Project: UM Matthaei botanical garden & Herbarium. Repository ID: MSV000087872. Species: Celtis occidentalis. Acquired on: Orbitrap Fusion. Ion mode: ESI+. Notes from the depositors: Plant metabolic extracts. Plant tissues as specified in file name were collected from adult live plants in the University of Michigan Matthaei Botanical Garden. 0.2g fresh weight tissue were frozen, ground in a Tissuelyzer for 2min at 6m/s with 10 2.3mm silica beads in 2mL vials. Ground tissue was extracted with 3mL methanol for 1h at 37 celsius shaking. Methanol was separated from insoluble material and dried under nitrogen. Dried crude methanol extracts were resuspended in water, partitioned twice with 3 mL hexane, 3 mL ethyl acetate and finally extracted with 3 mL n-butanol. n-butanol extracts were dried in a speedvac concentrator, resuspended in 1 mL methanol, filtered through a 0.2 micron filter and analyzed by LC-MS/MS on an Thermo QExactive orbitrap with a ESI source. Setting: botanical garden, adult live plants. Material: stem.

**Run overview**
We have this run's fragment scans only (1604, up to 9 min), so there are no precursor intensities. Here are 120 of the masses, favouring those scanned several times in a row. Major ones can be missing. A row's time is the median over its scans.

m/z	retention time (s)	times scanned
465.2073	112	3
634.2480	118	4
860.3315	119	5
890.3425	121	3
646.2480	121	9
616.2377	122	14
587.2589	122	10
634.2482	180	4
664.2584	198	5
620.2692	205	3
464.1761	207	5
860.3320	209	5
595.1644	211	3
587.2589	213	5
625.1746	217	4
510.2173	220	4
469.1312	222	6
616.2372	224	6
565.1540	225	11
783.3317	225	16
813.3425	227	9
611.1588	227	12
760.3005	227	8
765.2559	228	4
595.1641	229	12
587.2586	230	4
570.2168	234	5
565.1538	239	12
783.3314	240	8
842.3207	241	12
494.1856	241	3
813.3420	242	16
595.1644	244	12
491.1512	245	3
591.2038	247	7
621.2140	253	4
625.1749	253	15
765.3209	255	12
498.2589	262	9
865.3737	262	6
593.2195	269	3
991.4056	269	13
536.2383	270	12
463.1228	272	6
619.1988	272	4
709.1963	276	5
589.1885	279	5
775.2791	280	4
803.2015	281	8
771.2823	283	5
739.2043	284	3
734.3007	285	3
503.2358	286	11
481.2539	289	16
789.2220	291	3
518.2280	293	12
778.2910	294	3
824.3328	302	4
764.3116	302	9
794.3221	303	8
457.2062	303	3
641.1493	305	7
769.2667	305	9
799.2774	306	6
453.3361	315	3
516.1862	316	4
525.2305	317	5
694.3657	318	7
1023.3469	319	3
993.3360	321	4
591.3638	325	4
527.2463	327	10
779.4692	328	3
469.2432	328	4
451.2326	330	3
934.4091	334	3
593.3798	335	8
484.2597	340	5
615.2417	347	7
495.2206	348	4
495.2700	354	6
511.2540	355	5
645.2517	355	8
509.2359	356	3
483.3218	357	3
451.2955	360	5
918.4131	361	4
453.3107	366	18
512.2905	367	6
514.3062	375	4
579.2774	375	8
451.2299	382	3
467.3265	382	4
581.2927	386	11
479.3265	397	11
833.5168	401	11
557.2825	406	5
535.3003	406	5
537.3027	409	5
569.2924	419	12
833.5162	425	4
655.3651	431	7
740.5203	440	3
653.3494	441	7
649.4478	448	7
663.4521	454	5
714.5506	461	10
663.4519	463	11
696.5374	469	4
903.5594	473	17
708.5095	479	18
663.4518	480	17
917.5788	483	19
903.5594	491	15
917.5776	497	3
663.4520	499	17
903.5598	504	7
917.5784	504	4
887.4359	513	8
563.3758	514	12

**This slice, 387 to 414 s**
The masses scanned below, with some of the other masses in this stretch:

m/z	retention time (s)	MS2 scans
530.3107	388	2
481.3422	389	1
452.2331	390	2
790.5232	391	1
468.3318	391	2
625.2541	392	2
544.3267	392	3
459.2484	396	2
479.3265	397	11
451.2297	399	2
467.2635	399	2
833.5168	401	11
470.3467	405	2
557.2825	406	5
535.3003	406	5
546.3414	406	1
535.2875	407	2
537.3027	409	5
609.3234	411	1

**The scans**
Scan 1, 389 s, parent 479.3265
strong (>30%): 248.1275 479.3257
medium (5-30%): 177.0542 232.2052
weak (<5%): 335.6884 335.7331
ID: Tentative composition C30H43N2O3+. Another ion of the same compound would help confirm this.
Peak assignments: 479.3257 = C30H43N2O3+ precursor; 248.1275 = C14H18NO3+; 232.2052 = C16H26N+; 177.0542 = C10H9O3+

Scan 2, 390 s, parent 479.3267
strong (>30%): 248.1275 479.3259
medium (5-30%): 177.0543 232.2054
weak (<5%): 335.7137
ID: Tentative composition C30H43N2O3+. Another ion of the same compound would help confirm this.
Peak assignments: 479.3259 = C30H43N2O3+ precursor; 248.1275 = C14H18NO3+; 232.2054 = C16H26N+; 177.0543 = C10H9O3+

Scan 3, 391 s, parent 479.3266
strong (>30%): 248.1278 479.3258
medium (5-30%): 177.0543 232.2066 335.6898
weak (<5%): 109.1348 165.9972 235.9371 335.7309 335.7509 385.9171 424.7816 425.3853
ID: Tentative composition C30H43N2O3+. Another ion of the same compound would help confirm this.
Peak assignments: 479.3258 = C30H43N2O3+ precursor; 248.1278 = C14H18NO3+; 232.2066 = C16H26N+; 177.0543 = C10H9O3+

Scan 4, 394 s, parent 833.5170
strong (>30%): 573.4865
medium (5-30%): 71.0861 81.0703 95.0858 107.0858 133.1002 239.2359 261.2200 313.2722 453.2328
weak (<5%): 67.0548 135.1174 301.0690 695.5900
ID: Tentative composition C43H78O13P+.
Peak assignments: 573.4865 = C37H65O4+; 301.0690 = C9H18O9P+; 239.2359 = C16H31O+; 135.1174 = C10H15+; 107.0858 = C8H11+; 95.0858 = C7H11+; 81.0703 = C6H9+; 71.0861 = C5H11+; 67.0548 = C5H7+

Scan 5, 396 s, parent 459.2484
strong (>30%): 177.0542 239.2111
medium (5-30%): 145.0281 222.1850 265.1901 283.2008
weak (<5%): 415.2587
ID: C25H35N2O6+; most likely C25H34N2O6 as [M+H]+. No structure assigned.
Peak assignments: 415.2587 = C24H35N2O4+ (loss of CO2); 283.2008 = C15H27N2O3+ (loss of C10H8O3); 265.1901 = C15H25N2O2+ (loss of C10H10O4); 239.2111 = C14H27N2O+; 222.1850 = C14H24NO+; 177.0542 = C10H9O3+; 145.0281 = C9H5O2+

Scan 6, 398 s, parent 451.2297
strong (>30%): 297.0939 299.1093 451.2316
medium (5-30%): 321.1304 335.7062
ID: Tentative composition C22H36NaO8+.
Peak assignments: 451.2316 = C22H36NaO8+ precursor; 321.1304 = C15H22NaO6+ (loss of C7H14O2); 299.1093 = C12H20NaO7+ (loss of C10H16O); 297.0939 = C12H18NaO7+ (loss of C10H18O)

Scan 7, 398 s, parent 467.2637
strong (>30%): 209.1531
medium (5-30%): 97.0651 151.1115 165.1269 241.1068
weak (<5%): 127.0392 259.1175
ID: Tentative composition C25H39O8+.
Peak assignments: 259.1175 = C12H19O6+; 241.1068 = C12H17O5+; 209.1531 = C13H21O2+; 165.1269 = C11H17O+; 151.1115 = C10H15O+; 127.0392 = C6H7O3+; 97.0651 = C6H9O+

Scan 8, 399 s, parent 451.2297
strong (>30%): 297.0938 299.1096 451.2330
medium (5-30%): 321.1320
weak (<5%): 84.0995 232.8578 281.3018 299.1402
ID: Tentative composition C22H36NaO8+.
Peak assignments: 451.2330 = C22H36NaO8+ precursor; 321.1320 = C15H22NaO6+ (loss of C7H14O2); 299.1096 = C12H20NaO7+ (loss of C10H16O); 297.0938 = C12H18NaO7+ (loss of C10H18O)

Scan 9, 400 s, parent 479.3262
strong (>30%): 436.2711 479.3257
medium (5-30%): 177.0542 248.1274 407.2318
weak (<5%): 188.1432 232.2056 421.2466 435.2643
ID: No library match. Candidate ion formulas, none certain: C30H43N2O3+ 0.56. Top candidate: [M+H]+ of C30H42N2O3. Assuming C30H43N2O3+: fragment formulas: 435.2643 C27H35N2O3+, 407.2318 C25H31N2O3+, 248.1274 C14H18NO3+, 232.2056 C16H26N+, 188.1432 C13H18N+, 177.0542 C10H9O3+.

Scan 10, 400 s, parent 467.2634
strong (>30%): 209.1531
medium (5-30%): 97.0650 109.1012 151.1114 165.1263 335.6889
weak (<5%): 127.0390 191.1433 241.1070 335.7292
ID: Tentative composition C25H39O8+.
Peak assignments: 241.1070 = C12H17O5+; 209.1531 = C13H21O2+; 191.1433 = C13H19O+; 151.1114 = C10H15O+; 127.0390 = C6H7O3+; 109.1012 = C8H13+; 97.0650 = C6H9O+

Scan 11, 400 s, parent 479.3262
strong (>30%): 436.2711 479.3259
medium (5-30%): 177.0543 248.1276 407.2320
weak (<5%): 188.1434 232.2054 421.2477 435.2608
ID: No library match. Candidate ion formulas, none certain: C30H43N2O3+ 0.54. Top candidate: [M+H]+ of C30H42N2O3. Assuming C30H43N2O3+: assigned ions: 421.2477 C26H33N2O3+, 407.2320 C25H31N2O3+, 248.1276 C14H18NO3+, 232.2054 C16H26N+, 188.1434 C13H18N+, 177.0543 C10H9O3+.

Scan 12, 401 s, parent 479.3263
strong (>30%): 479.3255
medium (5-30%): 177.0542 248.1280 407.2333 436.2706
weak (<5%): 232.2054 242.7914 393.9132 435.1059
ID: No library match. Candidate ion formulas, none certain: C30H43N2O3+ 0.52. Top candidate: [M+H]+ of C30H42N2O3. Assuming C30H43N2O3+: assigned product ions: 407.2333 C25H31N2O3+, 248.1280 C14H18NO3+, 232.2054 C16H26N+, 177.0542 C10H9O3+.

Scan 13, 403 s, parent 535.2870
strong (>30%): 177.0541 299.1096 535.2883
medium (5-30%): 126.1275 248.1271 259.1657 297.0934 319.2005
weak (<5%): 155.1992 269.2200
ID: Tentative composition C29H43O9+. This scan alone may not settle the call.

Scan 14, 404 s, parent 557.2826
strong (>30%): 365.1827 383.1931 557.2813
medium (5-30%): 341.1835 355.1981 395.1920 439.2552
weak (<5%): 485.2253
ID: Tentative composition C28H42N2NaO8+. Another ion of the same compound would help confirm this.
Peak assignments: 557.2813 = C28H42N2NaO8+ precursor; 485.2253 = C24H34N2NaO7+ (loss of C4H8O); 439.2552 = C24H36N2NaO4+ (loss of C4H6O4); 383.1931 = C20H28N2NaO4+ (loss of C8H14O4); 365.1827 = C20H26N2NaO3+ (loss of C8H16O5); 355.1981 = C19H28N2NaO3+; 341.1835 = C18H26N2NaO3+

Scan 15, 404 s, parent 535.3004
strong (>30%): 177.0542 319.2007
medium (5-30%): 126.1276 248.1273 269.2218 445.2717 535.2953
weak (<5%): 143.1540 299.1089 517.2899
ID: C28H43N2O8+; most likely C28H42N2O8 as [M+H]+. No structure assigned.
Peak assignments: 517.2899 = C28H41N2O7+ (loss of H2O); 445.2717 = C25H37N2O5+ (loss of C3H6O3); 319.2007 = C18H27N2O3+; 269.2218 = C15H29N2O2+; 248.1273 = C14H18NO3+; 177.0542 = C10H9O3+; 143.1540 = C8H19N2+; 126.1276 = C8H16N+

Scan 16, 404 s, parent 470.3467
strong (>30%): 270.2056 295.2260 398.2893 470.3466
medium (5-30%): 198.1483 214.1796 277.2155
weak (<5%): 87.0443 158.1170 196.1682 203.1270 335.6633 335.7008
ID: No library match. Candidate ion formulas, none certain: C26H48NO6+ 0.76. Assuming C26H48NO6+: peaks explained: 398.2893 C22H40NO5+, 295.2260 C18H31O3+, 277.2155 C18H29O2+, 270.2056 C15H28NO3+, 214.1796 C12H24NO2+, 203.1270 C10H19O4+, 198.1483 C11H20NO2+, 158.1170 C8H16NO2+, 87.0443 C4H7O2+.

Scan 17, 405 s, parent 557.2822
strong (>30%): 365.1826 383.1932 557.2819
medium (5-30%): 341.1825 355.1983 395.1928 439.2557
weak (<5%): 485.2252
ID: Comes out with scan 15, and together they fit one molecule, C28H42N2O8, as [M+H]+ there and [M+Na]+ here. So this ion is probably C28H42N2NaO8+.
Peak assignments: 557.2819 = C28H42N2NaO8+ precursor; 485.2252 = C24H34N2NaO7+ (loss of C4H8O); 439.2557 = C24H36N2NaO4+ (loss of C4H6O4); 395.1928 = C21H28N2NaO4+ (loss of C7H14O4); 383.1932 = C20H28N2NaO4+ (loss of C8H14O4); 365.1826 = C20H26N2NaO3+ (loss of C8H16O5); 355.1983 = C19H28N2NaO3+; 341.1825 = C18H26N2NaO3+

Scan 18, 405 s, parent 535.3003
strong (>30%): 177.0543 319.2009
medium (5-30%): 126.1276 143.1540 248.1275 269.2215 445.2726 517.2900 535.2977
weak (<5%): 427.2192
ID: C28H43N2O8+; most likely C28H42N2O8 as [M+H]+. No structure assigned.
Peak assignments: 535.2977 = C28H43N2O8+ precursor; 517.2900 = C28H41N2O7+ (loss of H2O); 319.2009 = C18H27N2O3+; 269.2215 = C15H29N2O2+; 248.1275 = C14H18NO3+; 177.0543 = C10H9O3+; 143.1540 = C8H19N2+; 126.1276 = C8H16N+

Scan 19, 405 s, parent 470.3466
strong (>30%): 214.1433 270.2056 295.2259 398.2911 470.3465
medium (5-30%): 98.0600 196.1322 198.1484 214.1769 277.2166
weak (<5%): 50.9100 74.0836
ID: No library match. Candidate ion formulas, none certain: C26H48NO6+ 0.77. Assuming C26H48NO6+: fragments: 398.2911 C22H40NO5+, 295.2259 C18H31O3+, 277.2166 C18H29O2+, 270.2056 C15H28NO3+, 214.1433 C11H20NO3+, 198.1484 C11H20NO2+, 98.0600 C5H8NO+.

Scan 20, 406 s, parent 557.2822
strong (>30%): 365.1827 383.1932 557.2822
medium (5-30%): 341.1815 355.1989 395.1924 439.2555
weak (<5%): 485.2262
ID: Comes out with scan 15, and together they fit one molecule, C28H42N2O8, as [M+H]+ there and [M+Na]+ here. So this ion is probably C28H42N2NaO8+.
Peak assignments: 557.2822 = C28H42N2NaO8+ precursor; 439.2555 = C24H36N2NaO4+ (loss of C4H6O4); 383.1932 = C20H28N2NaO4+ (loss of C8H14O4); 365.1827 = C20H26N2NaO3+ (loss of C8H16O5); 355.1989 = C19H28N2NaO3+

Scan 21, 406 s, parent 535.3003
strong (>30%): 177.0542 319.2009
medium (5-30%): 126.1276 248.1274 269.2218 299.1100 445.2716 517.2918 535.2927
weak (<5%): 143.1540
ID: C28H43N2O8+; most likely C28H42N2O8 as [M+H]+. No structure assigned.
Peak assignments: 517.2918 = C28H41N2O7+ (loss of H2O); 445.2716 = C25H37N2O5+ (loss of C3H6O3); 319.2009 = C18H27N2O3+; 269.2218 = C15H29N2O2+; 248.1274 = C14H18NO3+; 177.0542 = C10H9O3+; 143.1540 = C8H19N2+; 126.1276 = C8H16N+

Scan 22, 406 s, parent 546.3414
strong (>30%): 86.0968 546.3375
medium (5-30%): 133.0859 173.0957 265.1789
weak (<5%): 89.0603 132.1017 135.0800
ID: Tentative composition C31H48NO7+.
Peak assignments: 546.3375 = C31H48NO7+ precursor; 265.1789 = C16H25O3+; 173.0957 = C12H13O+; 135.0800 = C9H11O+; 132.1017 = C6H14NO2+; 86.0968 = C5H12N+

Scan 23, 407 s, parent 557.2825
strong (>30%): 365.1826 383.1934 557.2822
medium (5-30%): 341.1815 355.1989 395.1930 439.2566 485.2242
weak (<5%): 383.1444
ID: Elutes with scan 15, and together they fit one molecule, C28H42N2O8, as [M+H]+ there and [M+Na]+ here. So this ion is probably C28H42N2NaO8+.
Peak assignments: 557.2822 = C28H42N2NaO8+ precursor; 485.2242 = C24H34N2NaO7+ (loss of C4H8O); 439.2566 = C24H36N2NaO4+ (loss of C4H6O4); 395.1930 = C21H28N2NaO4+ (loss of C7H14O4); 383.1934 = C20H28N2NaO4+ (loss of C8H14O4); 365.1826 = C20H26N2NaO3+ (loss of C8H16O5); 355.1989 = C19H28N2NaO3+

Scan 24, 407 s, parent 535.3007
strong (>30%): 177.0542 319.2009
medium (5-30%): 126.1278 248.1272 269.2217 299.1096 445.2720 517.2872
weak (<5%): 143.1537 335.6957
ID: C28H43N2O8+; most likely C28H42N2O8 as [M+H]+. No structure assigned.
Peak assignments: 445.2720 = C25H37N2O5+ (loss of C3H6O3); 319.2009 = C18H27N2O3+; 269.2217 = C15H29N2O2+; 248.1272 = C14H18NO3+; 177.0542 = C10H9O3+; 143.1537 = C8H19N2+; 126.1278 = C8H16N+

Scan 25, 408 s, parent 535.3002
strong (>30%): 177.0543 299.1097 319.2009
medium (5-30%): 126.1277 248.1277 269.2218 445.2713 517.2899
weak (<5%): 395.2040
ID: C28H43N2O8+; most likely C28H42N2O8 as [M+H]+. No structure assigned.
Peak assignments: 517.2899 = C28H41N2O7+ (loss of H2O); 445.2713 = C25H37N2O5+ (loss of C3H6O3); 319.2009 = C18H27N2O3+; 269.2218 = C15H29N2O2+; 248.1277 = C14H18NO3+; 177.0543 = C10H9O3+; 126.1277 = C8H16N+

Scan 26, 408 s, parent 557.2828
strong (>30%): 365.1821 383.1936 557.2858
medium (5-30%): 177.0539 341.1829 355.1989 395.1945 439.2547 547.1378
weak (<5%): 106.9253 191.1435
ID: Comes out with scan 15, and the two masses fit one molecule, C28H42N2O8, as [M+H]+ there and [M+Na]+ here. So this ion is probably C28H42N2NaO8+.
Peak assignments: 557.2858 = C28H42N2NaO8+ precursor; 395.1945 = C21H28N2NaO4+ (loss of C7H14O4); 383.1936 = C20H28N2NaO4+ (loss of C8H14O4); 355.1989 = C19H28N2NaO3+; 341.1829 = C18H26N2NaO3+; 191.1435 = C13H19O+; 177.0539 = C10H9O3+

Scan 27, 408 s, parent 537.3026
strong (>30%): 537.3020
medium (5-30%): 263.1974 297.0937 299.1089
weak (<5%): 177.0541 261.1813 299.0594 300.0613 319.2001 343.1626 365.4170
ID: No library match. No formula scored well.

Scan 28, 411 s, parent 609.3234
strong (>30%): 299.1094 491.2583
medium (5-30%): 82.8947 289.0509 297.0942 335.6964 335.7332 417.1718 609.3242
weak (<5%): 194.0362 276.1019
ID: Tentative composition C30H50NaO11+. Another ion of the same compound would help confirm this.
Peak assignments: 609.3242 = C30H50NaO11+ precursor; 417.1718 = C17H30NaO10+ (loss of C13H20O); 299.1094 = C12H20NaO7+; 297.0942 = C12H18NaO7+

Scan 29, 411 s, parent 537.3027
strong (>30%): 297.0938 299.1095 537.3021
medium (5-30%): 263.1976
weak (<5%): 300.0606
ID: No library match. Candidate ion formulas, none certain: C25H49N2O6S2+ 0.09.

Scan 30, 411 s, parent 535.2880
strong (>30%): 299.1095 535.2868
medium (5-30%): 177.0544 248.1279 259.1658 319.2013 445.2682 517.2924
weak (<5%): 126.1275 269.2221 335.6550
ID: C27H44NaO9+; most likely C27H44O9 as [M+Na]+. No structure assigned. This scan alone may not settle the call.
Peak assignments: 535.2868 = C27H44NaO9+ precursor; 299.1095 = C12H20NaO7+; 259.1658 = C15H24NaO2+; 177.0544 = C10H9O3+

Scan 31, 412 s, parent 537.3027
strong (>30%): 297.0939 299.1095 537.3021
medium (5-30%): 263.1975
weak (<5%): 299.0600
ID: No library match. Candidate ion formulas, none certain: C27H46NaO9+ 0.40.

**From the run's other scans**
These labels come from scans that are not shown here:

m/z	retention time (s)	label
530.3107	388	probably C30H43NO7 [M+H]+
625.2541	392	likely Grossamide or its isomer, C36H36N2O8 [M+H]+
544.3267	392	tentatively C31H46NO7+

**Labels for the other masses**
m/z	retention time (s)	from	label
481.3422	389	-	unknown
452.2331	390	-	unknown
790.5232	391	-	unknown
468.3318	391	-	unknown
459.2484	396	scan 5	probably C25H34N2O6 [M+H]+
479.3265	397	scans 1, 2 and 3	tentatively C30H43N2O3+
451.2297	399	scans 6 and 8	tentatively C22H36NaO8+
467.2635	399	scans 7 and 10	tentatively C25H39O8+
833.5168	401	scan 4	tentatively C43H78O13P+
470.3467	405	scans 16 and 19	unknown
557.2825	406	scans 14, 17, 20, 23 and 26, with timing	probably [M+Na]+ of the molecule that gives 535.3003 (C28H42N2O8)
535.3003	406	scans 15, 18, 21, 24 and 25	probably C28H42N2O8 [M+H]+
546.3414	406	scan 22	tentatively C31H48NO7+
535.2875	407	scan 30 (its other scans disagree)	probably C27H44O9 [M+Na]+
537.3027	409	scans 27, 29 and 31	unknown
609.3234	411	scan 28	tentatively C30H50NaO11+

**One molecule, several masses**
- At 406 s, 2 masses probably come from one molecule, C28H42N2O8: 535.3003 [M+H]+ and 557.2825 [M+Na]+.